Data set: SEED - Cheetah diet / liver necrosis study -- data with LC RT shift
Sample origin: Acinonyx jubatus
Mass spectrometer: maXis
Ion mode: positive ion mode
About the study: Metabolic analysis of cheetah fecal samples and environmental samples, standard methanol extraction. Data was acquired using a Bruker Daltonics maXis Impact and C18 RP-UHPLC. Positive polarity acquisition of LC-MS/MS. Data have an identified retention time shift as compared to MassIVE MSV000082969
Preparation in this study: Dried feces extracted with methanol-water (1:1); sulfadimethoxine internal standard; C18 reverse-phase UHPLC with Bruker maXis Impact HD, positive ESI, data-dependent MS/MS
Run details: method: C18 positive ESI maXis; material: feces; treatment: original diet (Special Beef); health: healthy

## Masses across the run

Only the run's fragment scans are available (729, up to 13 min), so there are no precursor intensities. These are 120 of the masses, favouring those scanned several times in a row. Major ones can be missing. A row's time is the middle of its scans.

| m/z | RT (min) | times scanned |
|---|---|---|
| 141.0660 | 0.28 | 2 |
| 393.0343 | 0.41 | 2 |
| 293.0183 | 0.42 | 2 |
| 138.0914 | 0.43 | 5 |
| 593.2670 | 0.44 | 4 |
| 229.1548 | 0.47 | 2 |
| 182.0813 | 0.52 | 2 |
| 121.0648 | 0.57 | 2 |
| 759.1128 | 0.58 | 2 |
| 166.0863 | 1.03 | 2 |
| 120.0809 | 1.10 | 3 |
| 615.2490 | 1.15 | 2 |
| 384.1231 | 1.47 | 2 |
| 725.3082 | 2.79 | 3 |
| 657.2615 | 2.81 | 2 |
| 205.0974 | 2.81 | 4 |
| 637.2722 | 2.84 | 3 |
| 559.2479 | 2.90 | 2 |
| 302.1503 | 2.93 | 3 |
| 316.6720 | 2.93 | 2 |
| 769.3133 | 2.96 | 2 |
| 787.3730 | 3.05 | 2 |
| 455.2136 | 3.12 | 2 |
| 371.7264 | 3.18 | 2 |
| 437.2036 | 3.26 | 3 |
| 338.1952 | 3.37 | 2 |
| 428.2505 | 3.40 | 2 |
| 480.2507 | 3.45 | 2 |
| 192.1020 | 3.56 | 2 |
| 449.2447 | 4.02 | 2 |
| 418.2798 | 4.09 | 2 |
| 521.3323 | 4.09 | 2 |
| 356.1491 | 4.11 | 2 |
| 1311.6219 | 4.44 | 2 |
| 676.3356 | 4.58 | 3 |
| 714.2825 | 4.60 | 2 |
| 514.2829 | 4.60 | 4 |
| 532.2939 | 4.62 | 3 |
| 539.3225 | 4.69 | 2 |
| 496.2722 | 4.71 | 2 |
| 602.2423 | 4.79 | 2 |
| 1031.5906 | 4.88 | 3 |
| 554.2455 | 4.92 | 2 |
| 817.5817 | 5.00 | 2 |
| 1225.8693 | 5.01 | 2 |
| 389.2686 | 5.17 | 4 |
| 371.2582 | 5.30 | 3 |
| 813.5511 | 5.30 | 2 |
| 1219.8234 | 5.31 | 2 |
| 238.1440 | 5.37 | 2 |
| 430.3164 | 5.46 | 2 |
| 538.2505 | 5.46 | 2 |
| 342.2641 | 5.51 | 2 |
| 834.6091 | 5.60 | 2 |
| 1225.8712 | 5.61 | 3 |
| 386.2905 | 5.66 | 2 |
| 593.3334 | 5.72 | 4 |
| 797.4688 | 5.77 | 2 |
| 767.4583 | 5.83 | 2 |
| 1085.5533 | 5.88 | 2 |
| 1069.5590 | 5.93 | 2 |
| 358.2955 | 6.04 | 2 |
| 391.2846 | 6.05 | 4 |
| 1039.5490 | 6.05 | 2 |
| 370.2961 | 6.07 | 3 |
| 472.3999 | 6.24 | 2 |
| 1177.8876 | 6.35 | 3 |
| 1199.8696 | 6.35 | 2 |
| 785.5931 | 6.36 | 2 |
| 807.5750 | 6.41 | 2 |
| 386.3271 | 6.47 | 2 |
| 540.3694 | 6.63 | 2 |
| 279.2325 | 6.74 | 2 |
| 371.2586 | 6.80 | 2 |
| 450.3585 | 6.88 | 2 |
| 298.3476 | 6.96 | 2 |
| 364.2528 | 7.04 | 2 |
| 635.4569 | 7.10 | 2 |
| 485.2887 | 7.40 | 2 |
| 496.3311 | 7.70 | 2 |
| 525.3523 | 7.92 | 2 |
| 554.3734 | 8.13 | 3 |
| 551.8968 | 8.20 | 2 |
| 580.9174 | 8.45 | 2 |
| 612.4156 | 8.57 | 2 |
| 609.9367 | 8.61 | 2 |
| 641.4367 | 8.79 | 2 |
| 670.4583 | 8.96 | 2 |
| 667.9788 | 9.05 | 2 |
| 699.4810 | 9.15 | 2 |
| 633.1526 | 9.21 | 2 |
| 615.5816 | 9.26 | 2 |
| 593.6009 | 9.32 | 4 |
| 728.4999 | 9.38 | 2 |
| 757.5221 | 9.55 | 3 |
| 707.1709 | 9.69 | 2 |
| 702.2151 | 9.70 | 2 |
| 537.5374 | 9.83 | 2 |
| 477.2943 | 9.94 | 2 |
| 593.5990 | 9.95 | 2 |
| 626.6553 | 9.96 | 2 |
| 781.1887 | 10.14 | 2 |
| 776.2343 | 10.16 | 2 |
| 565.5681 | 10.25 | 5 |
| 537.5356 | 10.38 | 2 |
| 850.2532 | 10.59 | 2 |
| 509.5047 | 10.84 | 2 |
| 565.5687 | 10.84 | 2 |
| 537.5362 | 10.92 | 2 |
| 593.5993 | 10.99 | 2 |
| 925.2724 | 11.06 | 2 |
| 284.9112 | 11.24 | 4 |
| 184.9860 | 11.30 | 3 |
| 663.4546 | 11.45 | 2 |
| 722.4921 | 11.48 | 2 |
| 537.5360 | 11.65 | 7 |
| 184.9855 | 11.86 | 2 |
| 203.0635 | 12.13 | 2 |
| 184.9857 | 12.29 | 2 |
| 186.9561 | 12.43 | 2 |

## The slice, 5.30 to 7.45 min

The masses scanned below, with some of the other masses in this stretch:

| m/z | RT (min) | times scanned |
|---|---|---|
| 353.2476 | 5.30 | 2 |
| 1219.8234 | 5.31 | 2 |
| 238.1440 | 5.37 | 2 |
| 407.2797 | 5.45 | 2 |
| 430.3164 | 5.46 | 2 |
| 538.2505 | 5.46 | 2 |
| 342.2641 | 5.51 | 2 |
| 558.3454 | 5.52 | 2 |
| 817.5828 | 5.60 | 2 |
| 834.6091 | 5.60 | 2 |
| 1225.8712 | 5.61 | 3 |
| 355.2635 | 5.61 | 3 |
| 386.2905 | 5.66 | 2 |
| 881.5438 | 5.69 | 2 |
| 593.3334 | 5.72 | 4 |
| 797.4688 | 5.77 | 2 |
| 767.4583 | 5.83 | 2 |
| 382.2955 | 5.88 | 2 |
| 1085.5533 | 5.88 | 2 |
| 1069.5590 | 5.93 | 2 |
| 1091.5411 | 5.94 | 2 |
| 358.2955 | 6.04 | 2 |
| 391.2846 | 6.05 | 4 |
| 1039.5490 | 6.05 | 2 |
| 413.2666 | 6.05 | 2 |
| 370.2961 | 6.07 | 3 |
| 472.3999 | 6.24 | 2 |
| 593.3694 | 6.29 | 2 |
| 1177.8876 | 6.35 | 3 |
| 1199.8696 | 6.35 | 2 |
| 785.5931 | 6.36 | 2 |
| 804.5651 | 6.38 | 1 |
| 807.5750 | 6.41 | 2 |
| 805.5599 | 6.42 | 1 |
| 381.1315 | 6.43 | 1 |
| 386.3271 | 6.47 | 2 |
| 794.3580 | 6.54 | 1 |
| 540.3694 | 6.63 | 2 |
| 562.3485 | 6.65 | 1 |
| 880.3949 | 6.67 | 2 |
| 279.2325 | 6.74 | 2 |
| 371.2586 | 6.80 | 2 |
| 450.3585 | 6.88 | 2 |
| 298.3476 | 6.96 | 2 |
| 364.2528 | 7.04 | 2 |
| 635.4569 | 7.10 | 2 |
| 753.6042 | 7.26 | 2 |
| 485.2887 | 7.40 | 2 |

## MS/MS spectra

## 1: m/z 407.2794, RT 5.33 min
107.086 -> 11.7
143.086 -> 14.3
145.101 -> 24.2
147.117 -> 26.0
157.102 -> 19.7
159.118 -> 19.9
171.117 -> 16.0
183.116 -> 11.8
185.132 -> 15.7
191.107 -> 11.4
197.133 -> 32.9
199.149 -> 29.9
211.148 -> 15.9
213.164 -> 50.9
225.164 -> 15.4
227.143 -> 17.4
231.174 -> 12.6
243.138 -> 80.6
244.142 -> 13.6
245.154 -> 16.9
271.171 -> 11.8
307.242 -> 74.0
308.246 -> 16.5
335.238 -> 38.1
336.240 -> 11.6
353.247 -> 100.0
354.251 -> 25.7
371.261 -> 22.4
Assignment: [M+H]+, C24H38O5, OC1CC2CC(O)CCC2(C)C2CC(=O)C3(C)C(C(C)CCC(=O)O)CCC3C12, 3-alpha-7-beta-12-keto [level 2].
Peak formulas, by exact mass: 107.086 C8H11+ | 143.086 C11H11+ | 145.101 C11H13+ | 147.117 C11H15+ | 157.102 C12H13+ | 159.118 C12H15+ | 171.117 C13H15+ | 183.116 C14H15+ | 185.132 C14H17+ | 191.107 C12H15O2+ | 197.133 C15H17+ | 199.149 C15H19+ | 211.148 C16H19+ | 213.164 C16H21+ | 231.174 C16H23O+ | 245.154 C16H21O2+ | 307.242 C23H31+ | 335.238 C24H31O+ | 353.247 C24H33O2+ (3 H2O lost)

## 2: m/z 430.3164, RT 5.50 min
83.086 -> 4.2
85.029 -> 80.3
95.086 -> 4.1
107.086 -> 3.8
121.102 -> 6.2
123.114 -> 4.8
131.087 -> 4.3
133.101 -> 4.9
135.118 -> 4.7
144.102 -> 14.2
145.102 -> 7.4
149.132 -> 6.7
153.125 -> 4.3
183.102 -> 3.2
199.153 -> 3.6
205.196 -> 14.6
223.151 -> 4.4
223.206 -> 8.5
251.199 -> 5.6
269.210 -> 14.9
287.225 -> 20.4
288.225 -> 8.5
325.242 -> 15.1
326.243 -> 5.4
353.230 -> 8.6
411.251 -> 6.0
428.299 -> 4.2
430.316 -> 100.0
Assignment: Lipid: CAR 16:1;O2 (C23H43NO6, [M+H]+).
Peak formulas, by exact mass: 83.086 C6H11+ | 85.029 C4H5O2+ | 95.086 C7H11+ | 107.086 C8H11+ | 121.102 C9H13+ | 133.101 C10H13+ | 135.118 C10H15+ | 144.102 C7H14NO2+ | 145.102 C11H13+ | 149.132 C11H17+ | 183.102 C10H15O3+ | 205.196 C15H25+ | 223.206 C15H27O+ | 251.199 C16H27O2+ | 269.210 C16H29O3+ | 325.242 C22H31NO+• | 430.316 precursor

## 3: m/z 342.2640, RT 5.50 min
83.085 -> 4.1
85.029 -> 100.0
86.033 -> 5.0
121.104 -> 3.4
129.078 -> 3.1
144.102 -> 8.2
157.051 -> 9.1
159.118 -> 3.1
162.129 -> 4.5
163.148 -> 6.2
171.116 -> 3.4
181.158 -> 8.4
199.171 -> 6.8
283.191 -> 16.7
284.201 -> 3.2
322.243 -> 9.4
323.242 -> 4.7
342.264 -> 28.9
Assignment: [M+H]+ of CAR 12:1, C19H35NO4 (rule-based lipid annotation).
Peak formulas, by exact mass: 83.085 C6H11+ | 85.029 C4H5O2+ | 144.102 C7H14NO2+ | 157.051 C7H9O4+ | 163.148 C12H19+ | 181.158 C12H21O+ | 283.191 C16H27O4+ (C3H9N lost) | 342.264 precursor

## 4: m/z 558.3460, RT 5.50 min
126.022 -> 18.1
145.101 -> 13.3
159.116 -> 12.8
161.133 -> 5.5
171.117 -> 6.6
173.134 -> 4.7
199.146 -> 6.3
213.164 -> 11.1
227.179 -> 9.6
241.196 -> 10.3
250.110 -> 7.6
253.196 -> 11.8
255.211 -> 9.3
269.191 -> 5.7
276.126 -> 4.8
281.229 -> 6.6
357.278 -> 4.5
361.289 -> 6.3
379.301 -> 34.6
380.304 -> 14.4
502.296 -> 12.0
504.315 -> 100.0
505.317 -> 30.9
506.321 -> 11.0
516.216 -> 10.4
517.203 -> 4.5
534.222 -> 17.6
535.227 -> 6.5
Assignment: Likely formula C29H51NO7S ([M+H]+, ion C29H52NO7S+).
Chance of each structure for C29H51NO7S [M+H]+: CC(CCCC(C)C1CCC2C3C(O)CC4CC(O)CCC4(C)C3CC(O)C12C)C(=O)NCCS(=O)(=O)O: 0.44 | other: 0.56
Peak formulas, by exact mass: 126.022 C2H8NO3S+ | 145.101 C11H13+ | 159.116 C12H15+ | 161.133 C12H17+ | 171.117 C13H15+ | 213.164 C16H21+ | 227.179 C17H23+ | 241.196 C18H25+ | 250.110 C10H20NO4S+ | 253.196 C19H25+ | 255.211 C19H27+ | 269.191 C19H25O+ | 276.126 C12H22NO4S+ | 281.229 C18H33S+ | 357.278 C24H37O2+ | 361.289 C27H37+ | 379.301 C27H39O+ | 504.315 C29H46NO4S+ (3 H2O lost)

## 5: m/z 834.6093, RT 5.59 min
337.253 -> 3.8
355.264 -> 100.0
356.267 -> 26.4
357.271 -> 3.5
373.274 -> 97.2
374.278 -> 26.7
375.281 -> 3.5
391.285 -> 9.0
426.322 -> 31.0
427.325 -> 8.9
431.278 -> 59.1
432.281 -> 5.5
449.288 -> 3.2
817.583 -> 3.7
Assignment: Composition C48H84NO10+; not identified further. Class: Steroids and steroid derivatives.
Peak formulas, by exact mass: 355.264 C24H35O2+ | 373.274 C24H37O3+ | 391.285 C24H39O4+ | 426.322 C24H44NO5+ | 431.278 C26H39O5+

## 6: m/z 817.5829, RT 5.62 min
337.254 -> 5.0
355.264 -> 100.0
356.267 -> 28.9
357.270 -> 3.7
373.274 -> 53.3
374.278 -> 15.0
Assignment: Composition C48H81O10+; not identified further. Class: Steroids and steroid derivatives.
Peak formulas, by exact mass: 337.254 C24H33O+ | 355.264 C24H35O2+ | 373.274 C24H37O3+

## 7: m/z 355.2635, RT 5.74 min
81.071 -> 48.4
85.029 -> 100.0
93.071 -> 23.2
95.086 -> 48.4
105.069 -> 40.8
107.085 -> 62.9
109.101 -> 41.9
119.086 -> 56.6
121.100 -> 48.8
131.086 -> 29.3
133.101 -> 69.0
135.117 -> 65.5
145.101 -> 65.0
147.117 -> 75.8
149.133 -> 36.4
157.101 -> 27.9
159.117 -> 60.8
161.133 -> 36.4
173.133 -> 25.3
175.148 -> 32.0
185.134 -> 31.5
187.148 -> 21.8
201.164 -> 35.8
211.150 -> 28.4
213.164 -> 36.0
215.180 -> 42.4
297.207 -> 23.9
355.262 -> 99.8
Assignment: Best ion formula, uncertain: C24H35O2+. Possibly formed in the source.
Peak formulas, by exact mass: 81.071 C6H9+ | 85.029 C4H5O2+ | 93.071 C7H9+ | 95.086 C7H11+ | 105.069 C8H9+ | 107.085 C8H11+ | 109.101 C8H13+ | 119.086 C9H11+ | 131.086 C10H11+ | 133.101 C10H13+ | 135.117 C10H15+ | 145.101 C11H13+ | 147.117 C11H15+ | 149.133 C11H17+ | 157.101 C12H13+ | 159.117 C12H15+ | 161.133 C12H17+ | 173.133 C13H17+ | 175.148 C13H19+ | 187.148 C14H19+ | 201.164 C15H21+ | 213.164 C16H21+ | 215.180 C16H23+ | 355.262 precursor

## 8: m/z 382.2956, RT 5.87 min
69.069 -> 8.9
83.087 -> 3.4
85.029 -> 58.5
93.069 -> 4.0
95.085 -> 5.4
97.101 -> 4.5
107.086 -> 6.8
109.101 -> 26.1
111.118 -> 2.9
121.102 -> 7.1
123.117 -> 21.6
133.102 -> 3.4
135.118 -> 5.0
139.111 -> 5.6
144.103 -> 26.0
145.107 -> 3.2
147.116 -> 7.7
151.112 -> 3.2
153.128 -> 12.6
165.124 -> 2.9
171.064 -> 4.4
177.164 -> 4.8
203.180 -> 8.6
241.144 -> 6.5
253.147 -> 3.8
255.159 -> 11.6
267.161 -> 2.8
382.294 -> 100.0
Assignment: Fragments are those of a acylcarnitine. Mass fits CAR 15:2, C22H39NO4, as [M+H]+.
Peak formulas, by exact mass: 69.069 C5H9+ | 85.029 C4H5O2+ | 93.069 C7H9+ | 95.085 C7H11+ | 97.101 C7H13+ | 107.086 C8H11+ | 109.101 C8H13+ | 121.102 C9H13+ | 123.117 C9H15+ | 133.102 C10H13+ | 135.118 C10H15+ | 139.111 C9H15O+ | 144.103 C7H14NO2+ | 147.116 C11H15+ | 151.112 C10H15O+ | 153.128 C10H17O+ | 171.064 C8H11O4+ | 177.164 C13H21+ | 203.180 C15H23+ | 241.144 C13H21O4+ | 255.159 C14H23O4+ | 382.294 precursor

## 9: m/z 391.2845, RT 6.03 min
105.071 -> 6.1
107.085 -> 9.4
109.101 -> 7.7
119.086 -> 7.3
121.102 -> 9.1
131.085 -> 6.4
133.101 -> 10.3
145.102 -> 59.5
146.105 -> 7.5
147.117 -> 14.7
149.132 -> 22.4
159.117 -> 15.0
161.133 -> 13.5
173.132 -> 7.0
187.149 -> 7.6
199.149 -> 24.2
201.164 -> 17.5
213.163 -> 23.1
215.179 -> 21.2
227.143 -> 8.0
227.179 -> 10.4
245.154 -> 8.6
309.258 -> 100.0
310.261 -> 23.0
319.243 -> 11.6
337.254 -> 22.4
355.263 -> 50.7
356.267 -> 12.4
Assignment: Putatively 12-Ketolithocholic acid (C24H38O4, [M+H]+): C12(C)CCC(O)CC1CCC1C2CC(=O)C2(C)C(C(C)CCC(=O)O)CCC12.
Peak formulas, by exact mass: 105.071 C8H9+ | 107.085 C8H11+ | 109.101 C8H13+ | 119.086 C9H11+ | 121.102 C9H13+ | 131.085 C10H11+ | 133.101 C10H13+ | 145.102 C11H13+ | 147.117 C11H15+ | 149.132 C11H17+ | 159.117 C12H15+ | 161.133 C12H17+ | 173.132 C13H17+ | 187.149 C14H19+ | 199.149 C15H19+ | 201.164 C15H21+ | 213.163 C16H21+ | 215.179 C16H23+ | 227.179 C17H23+ | 245.154 C16H21O2+ | 309.258 C23H33+ | 319.243 C24H31+ | 337.254 C24H33O+ (3 H2O lost) | 355.263 C24H35O2+ (2 H2O lost)

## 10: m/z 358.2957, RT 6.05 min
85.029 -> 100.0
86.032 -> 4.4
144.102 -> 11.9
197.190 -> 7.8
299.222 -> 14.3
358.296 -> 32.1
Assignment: acylcarnitine; CAR 13:0; C20H39NO4; [M+H]+.
Peak formulas, by exact mass: 85.029 C4H5O2+ | 144.102 C7H14NO2+ | 197.190 C13H25O+ | 299.222 C17H31O4+ (C3H9N lost) | 358.296 precursor

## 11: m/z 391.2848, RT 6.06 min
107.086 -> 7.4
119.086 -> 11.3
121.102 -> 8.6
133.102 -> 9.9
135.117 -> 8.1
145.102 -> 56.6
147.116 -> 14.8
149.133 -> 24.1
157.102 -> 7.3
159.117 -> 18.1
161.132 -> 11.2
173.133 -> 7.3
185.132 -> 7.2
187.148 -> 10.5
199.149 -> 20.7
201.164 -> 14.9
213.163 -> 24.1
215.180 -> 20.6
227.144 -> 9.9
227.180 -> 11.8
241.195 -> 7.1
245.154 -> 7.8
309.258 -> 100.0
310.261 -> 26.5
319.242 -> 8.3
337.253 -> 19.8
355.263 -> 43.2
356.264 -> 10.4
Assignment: [M+H]+, C24H38O4, C12CC(=O)C3(C)C(C(C)CCC(=O)O)CCC3C1CCC1CC(O)CCC12C, 12-Ketolithocholic acid [level 2].
Peak formulas, by exact mass: 107.086 C8H11+ | 119.086 C9H11+ | 121.102 C9H13+ | 133.102 C10H13+ | 135.117 C10H15+ | 145.102 C11H13+ | 147.116 C11H15+ | 149.133 C11H17+ | 157.102 C12H13+ | 159.117 C12H15+ | 161.132 C12H17+ | 173.133 C13H17+ | 185.132 C14H17+ | 187.148 C14H19+ | 199.149 C15H19+ | 201.164 C15H21+ | 213.163 C16H21+ | 215.180 C16H23+ | 227.180 C17H23+ | 241.195 C18H25+ | 245.154 C16H21O2+ | 309.258 C23H33+ | 319.242 C24H31+ | 337.253 C24H33O+ (3 H2O lost) | 355.263 C24H35O2+ (2 H2O lost)

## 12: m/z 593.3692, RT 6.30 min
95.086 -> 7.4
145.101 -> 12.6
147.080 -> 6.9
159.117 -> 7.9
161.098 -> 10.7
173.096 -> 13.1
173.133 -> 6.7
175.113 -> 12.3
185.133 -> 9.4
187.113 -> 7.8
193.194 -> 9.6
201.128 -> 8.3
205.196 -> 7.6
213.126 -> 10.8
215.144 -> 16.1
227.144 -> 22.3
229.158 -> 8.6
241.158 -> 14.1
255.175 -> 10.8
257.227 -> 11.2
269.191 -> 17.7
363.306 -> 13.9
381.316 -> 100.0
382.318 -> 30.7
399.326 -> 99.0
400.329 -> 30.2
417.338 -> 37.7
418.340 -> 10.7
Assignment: Likely formula C33H52O9 ([M+H]+, ion C33H53O9+).
Peak formulas, by exact mass: 95.086 C7H11+ | 145.101 C11H13+ | 147.080 C10H11O+ | 159.117 C12H15+ | 173.096 C12H13O+ | 173.133 C13H17+ | 175.113 C12H15O+ | 185.133 C14H17+ | 187.113 C13H15O+ | 193.194 C14H25+ | 201.128 C14H17O+ | 205.196 C15H25+ | 213.126 C15H17O+ | 215.144 C15H19O+ | 227.144 C16H19O+ | 229.158 C16H21O+ | 241.158 C17H21O+ | 255.175 C18H23O+ | 257.227 C19H29+ | 269.191 C19H25O+ | 363.306 C27H39+ | 381.316 C27H41O+ | 399.326 C27H43O2+ | 417.338 C27H45O3+

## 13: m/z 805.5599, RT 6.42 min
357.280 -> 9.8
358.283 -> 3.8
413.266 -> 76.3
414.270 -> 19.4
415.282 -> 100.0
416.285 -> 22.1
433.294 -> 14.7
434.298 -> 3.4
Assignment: Best ion formula, uncertain: C48H78NaO8+.
Chance of each structure for C48H78O8 [M+Na]+: CC(CCC(=O)OC1CCC2(C)C(C1)CC(O)C1C2CC(O)C2(C)C(C(C)CCC(=O)O)CCC12)C1CCC2C3CCC4CC(O)CCC4(C)C3CC(O)C12C: 0.13 | CC(CCC(=O)OC1CCC2(C)C(C1)CC(O)C1C2CC(O)C2(C)C(C(C)CCC(=O)O)CCC12)C1CCC2C3C(O)CC4CC(O)CCC4(C)C3CCC12C: 0.11 | other: 0.76
Peak formulas, by exact mass: 357.280 C24H37O2+ | 413.266 C24H38NaO4+ | 415.282 C24H40NaO4+

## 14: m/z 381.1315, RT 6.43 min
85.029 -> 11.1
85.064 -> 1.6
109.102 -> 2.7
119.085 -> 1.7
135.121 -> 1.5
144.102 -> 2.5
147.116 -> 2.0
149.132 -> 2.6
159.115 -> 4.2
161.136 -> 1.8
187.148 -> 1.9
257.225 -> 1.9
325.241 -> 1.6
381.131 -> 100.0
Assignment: Best ion formula, uncertain: C20H22NaO6+.
Peak formulas, by exact mass: 85.029 C4H5O2+ | 85.064 C5H9O+ | 109.102 C8H13+ | 149.132 C11H17+ | 187.148 C14H19+ | 381.131 precursor

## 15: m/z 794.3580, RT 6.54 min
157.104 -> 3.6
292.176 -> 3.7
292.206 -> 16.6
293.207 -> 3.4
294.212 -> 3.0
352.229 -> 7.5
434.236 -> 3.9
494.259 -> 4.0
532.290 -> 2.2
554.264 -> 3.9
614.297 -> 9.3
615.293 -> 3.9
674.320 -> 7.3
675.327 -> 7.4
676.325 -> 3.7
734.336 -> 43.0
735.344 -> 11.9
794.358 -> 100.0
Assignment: Precursor loses C2H4O2 to 734.336, C6H12O6 to 614.297.

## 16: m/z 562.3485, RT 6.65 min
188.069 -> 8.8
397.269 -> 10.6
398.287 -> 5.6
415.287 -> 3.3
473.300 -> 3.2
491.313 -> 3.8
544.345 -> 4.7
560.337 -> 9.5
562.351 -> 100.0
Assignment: Composition C33H49NNaO5+; not identified further.

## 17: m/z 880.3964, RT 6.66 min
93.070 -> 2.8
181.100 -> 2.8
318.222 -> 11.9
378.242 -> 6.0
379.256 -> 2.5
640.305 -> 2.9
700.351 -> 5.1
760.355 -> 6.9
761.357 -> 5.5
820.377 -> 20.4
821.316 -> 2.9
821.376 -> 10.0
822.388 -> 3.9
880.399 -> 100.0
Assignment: Precursor loses C2H4O2 to 820.377. Small ions: 93.070 C7H9+.

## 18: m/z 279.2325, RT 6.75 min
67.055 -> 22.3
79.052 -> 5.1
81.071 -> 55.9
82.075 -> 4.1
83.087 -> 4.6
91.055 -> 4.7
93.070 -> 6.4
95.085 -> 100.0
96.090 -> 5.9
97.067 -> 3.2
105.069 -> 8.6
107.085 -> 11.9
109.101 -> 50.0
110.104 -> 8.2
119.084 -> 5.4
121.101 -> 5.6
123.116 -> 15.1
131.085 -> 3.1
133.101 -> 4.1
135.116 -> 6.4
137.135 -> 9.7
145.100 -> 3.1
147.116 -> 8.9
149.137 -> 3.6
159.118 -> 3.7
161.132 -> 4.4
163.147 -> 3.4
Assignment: Likely the lipid FA 18:3 (C18H30O2, [M+H]+).
Peak formulas, by exact mass: 81.071 C6H9+ | 83.087 C6H11+ | 91.055 C7H7+ | 93.070 C7H9+ | 95.085 C7H11+ | 107.085 C8H11+ | 109.101 C8H13+ | 121.101 C9H13+ | 123.116 C9H15+ | 133.101 C10H13+ | 147.116 C11H15+ | 161.132 C12H17+

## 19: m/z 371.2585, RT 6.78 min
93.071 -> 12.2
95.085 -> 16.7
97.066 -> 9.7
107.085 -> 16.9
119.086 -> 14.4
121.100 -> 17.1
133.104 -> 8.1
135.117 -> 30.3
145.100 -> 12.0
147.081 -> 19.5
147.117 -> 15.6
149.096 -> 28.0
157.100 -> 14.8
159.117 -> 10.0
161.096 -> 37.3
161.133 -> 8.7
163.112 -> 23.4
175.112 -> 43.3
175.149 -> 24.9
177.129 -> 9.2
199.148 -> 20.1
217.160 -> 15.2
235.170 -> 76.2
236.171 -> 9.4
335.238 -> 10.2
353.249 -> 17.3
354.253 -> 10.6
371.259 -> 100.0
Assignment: [M+H]+ of C24H34O3, probably 3-oxochola-4,6-dien-24-oate, CC(CCC(=O)O)C1CCC2C3C=CC4=CC(=O)CCC4(C)C3CCC12C.
Chance of each structure for C24H34O3 [M+H]+: 3-oxochola-4,6-dien-24-oate, CC(CCC(=O)O)C1CCC2C3C=CC4=CC(=O)CCC4(C)C3CCC12C: 0.85 | C=CCC1CC2=CC(=O)CCC2(C)C2CCC3(C)C(CC(=O)O)CCC3C12: 0.03 | other: 0.12
Peak formulas, by exact mass: 95.085 C7H11+ | 97.066 C6H9O+ | 107.085 C8H11+ | 119.086 C9H11+ | 135.117 C10H15+ | 147.081 C10H11O+ | 147.117 C11H15+ | 149.096 C10H13O+ | 159.117 C12H15+ | 161.096 C11H13O+ | 161.133 C12H17+ | 163.112 C11H15O+ | 175.112 C12H15O+ | 175.149 C13H19+ | 199.148 C15H19+ | 235.170 C15H23O2+ | 335.238 C24H31O+ (2 H2O lost) | 353.249 C24H33O2+ (H2O lost) | 371.259 precursor

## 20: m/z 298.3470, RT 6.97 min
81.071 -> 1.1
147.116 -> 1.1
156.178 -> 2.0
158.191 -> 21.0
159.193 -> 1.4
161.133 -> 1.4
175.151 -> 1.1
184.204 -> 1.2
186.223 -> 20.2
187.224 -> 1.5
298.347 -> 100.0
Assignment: Composition C20H44N+; not identified further. This scan alone may not settle the call.
Peak formulas, by exact mass: 158.191 C10H24N+ | 298.347 precursor

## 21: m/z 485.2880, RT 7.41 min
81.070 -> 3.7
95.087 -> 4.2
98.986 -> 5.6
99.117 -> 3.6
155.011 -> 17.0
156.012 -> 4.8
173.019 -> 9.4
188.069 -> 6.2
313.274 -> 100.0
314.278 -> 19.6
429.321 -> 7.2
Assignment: A weak lead: LPG 16:0, C22H45O9P, [M+H]+.
Peak formulas, by exact mass: 95.087 C7H11+ | 155.011 C3H8O5P+ | 313.274 C19H37O3+

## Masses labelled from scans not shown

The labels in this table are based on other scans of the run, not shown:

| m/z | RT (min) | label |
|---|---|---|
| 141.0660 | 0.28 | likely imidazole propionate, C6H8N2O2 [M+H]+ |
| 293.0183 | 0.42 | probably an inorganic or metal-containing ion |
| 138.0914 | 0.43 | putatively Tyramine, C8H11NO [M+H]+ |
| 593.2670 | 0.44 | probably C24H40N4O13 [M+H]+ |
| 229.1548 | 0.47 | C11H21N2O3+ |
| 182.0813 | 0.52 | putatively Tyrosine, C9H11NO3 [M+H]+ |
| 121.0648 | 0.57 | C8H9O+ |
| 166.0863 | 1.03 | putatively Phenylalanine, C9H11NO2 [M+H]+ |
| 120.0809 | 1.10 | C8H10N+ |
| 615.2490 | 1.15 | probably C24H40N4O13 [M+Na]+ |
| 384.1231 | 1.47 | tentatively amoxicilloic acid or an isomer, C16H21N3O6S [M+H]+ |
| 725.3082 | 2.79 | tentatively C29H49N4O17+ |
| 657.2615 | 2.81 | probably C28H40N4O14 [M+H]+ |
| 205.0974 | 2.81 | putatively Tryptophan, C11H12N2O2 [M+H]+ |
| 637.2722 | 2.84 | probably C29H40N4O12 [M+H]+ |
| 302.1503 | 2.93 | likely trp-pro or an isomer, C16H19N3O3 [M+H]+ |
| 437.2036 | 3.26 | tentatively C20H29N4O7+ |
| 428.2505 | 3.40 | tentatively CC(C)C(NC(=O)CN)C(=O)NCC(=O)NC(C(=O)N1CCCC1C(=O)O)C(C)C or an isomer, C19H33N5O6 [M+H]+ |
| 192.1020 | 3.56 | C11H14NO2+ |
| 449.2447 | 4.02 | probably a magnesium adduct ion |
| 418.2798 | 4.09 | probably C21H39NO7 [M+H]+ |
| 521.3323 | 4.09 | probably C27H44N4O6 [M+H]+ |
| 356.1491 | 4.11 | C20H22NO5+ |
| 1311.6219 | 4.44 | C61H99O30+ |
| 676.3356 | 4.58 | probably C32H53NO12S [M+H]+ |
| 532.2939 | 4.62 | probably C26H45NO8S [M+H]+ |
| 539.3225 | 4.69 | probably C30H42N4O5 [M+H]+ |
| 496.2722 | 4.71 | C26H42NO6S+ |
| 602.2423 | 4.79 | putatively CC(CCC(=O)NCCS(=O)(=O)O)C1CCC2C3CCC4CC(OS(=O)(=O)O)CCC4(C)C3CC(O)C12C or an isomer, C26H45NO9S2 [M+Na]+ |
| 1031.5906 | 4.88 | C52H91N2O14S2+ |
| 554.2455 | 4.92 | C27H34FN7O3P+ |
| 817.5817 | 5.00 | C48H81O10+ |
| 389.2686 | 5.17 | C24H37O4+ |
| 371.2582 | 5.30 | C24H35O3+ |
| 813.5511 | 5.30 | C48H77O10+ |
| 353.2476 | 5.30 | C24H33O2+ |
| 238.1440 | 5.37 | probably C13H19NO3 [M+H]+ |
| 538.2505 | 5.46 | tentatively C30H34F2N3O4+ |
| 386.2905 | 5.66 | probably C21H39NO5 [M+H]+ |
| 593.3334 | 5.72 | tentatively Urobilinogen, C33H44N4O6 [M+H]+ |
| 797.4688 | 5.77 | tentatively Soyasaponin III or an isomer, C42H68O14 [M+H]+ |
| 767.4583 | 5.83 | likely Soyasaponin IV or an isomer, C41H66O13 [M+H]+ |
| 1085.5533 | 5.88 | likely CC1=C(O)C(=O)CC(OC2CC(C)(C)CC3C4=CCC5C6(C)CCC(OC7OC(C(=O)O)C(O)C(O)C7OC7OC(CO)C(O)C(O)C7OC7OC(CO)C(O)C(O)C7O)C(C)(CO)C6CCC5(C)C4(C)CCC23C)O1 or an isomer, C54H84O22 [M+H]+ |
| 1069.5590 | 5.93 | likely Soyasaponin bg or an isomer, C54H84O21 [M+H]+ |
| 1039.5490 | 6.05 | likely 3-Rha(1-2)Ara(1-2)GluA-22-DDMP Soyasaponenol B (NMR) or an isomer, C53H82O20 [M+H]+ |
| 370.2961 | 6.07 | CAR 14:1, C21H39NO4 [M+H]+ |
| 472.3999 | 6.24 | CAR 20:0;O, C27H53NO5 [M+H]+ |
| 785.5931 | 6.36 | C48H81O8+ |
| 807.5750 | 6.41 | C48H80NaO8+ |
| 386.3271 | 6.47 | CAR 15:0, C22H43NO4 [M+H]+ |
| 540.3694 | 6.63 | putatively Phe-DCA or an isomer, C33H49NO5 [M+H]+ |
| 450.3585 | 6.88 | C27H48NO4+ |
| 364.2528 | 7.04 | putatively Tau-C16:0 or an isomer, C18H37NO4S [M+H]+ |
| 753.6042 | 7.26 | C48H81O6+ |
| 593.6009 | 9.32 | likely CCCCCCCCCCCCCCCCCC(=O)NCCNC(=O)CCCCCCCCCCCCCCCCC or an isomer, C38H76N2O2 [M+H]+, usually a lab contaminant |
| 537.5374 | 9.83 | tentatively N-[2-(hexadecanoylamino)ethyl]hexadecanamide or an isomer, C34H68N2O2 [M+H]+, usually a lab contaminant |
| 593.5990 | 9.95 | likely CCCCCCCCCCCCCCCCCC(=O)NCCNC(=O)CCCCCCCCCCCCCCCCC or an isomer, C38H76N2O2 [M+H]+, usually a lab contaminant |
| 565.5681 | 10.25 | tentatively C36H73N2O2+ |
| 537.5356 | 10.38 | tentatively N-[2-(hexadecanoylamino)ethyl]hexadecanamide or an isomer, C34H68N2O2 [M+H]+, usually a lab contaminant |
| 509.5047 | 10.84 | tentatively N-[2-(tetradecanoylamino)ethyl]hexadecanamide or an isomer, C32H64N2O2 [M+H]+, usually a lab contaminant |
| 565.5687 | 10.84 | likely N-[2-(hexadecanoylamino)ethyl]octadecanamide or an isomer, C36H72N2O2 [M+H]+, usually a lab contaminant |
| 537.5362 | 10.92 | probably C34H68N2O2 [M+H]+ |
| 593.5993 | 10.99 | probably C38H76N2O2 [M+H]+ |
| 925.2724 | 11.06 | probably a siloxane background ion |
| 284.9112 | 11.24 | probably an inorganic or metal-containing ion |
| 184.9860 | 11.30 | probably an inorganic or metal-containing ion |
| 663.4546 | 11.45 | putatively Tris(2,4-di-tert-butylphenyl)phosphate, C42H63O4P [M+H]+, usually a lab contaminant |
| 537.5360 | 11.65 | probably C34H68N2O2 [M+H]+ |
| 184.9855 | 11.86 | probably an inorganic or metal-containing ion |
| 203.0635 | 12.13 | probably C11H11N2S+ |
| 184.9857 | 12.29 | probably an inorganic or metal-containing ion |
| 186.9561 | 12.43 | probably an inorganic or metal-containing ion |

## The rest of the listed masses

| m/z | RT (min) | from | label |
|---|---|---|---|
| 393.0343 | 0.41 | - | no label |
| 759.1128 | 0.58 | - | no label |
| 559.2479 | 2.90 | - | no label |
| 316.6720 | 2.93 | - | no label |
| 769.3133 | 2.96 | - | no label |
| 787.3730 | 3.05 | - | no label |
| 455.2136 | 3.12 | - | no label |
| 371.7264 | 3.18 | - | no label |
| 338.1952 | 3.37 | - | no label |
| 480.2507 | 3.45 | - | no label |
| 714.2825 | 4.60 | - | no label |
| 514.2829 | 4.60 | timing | probably [M+H-H2O]+ of the molecule that gives 532.2939 (C26H45NO8S) |
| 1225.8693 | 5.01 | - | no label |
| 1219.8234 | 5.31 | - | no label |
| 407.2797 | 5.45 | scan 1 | putatively 3-alpha-7-beta-12-keto, C24H38O5 [M+H]+ |
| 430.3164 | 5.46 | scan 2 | CAR 16:1;O2, C23H43NO6 [M+H]+ |
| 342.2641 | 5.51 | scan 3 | CAR 12:1, C19H35NO4 [M+H]+ |
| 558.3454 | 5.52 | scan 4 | probably C29H51NO7S [M+H]+ |
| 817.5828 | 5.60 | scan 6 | C48H81O10+ |
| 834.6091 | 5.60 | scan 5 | C48H84NO10+ |
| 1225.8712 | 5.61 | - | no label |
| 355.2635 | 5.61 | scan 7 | tentatively C24H35O2+ |
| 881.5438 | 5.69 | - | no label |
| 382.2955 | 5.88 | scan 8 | CAR 15:2, C22H39NO4 [M+H]+ |
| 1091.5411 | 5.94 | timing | probably [M+Na]+ of the molecule that gives 1069.5590 (likely Soyasaponin bg or an isomer) |
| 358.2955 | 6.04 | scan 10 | CAR 13:0, C20H39NO4 [M+H]+ |
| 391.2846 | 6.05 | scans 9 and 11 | putatively 12-Ketolithocholic acid, C24H38O4 [M+H]+ |
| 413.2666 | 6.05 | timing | probably [M+Na]+ of the molecule that gives 391.2846 (putatively 12-Ketolithocholic acid) |
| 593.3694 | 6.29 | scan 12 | probably C33H52O9 [M+H]+ |
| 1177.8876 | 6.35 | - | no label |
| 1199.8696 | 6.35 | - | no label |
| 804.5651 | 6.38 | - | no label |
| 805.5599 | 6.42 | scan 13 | tentatively C48H78NaO8+ |
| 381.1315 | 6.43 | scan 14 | tentatively C20H22NaO6+ |
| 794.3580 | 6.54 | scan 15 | no label |
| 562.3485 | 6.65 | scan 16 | probably C33H49NNaO5+ |
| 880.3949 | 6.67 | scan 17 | no label |
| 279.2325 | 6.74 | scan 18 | likely FA 18:3, C18H30O2 [M+H]+ |
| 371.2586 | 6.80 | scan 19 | likely 3-oxochola-4,6-dien-24-oate, C24H34O3 [M+H]+ |
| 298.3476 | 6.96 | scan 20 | probably C20H44N+ |
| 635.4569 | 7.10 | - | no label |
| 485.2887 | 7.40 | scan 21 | tentatively LPG 16:0, C22H45O9P [M+H]+ |
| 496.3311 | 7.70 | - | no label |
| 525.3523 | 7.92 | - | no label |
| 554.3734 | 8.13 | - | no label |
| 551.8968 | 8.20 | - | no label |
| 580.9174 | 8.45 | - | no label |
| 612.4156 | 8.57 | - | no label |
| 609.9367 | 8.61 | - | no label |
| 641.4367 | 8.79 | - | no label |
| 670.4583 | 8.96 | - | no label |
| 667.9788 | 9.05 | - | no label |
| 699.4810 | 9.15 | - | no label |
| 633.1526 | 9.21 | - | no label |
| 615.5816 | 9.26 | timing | probably [M+Na]+ of the molecule that gives 593.6009 (C38H76N2O2), usually a lab contaminant |
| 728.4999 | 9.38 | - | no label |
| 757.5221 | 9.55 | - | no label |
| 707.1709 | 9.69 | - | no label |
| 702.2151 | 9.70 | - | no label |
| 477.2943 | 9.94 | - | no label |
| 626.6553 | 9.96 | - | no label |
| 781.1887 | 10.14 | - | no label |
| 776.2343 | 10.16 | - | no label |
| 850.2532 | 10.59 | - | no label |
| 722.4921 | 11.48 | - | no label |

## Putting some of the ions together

- At 4.62 min, 2 masses probably come from one molecule, C26H45NO8S: 532.2939 [M+H]+ and 514.2829 [M+H-H2O]+.
- At 5.93 min, 2 masses probably come from one molecule, likely Soyasaponin bg or an isomer (C54H84O21): 1069.5590 [M+H]+ and 1091.5411 [M+Na]+.
- At 6.05 min, 2 masses probably come from one molecule, putatively 12-Ketolithocholic acid (C24H38O4): 391.2846 [M+H]+ and 413.2666 [M+Na]+.
- At 9.32 min, 2 masses probably come from one molecule, likely CCCCCCCCCCCCCCCCCC(=O)NCCNC(=O)CCCCCCCCCCCCCCCCC or an isomer (C38H76N2O2), usually a lab contaminant: 593.6009 [M+H]+ and 615.5816 [M+Na]+.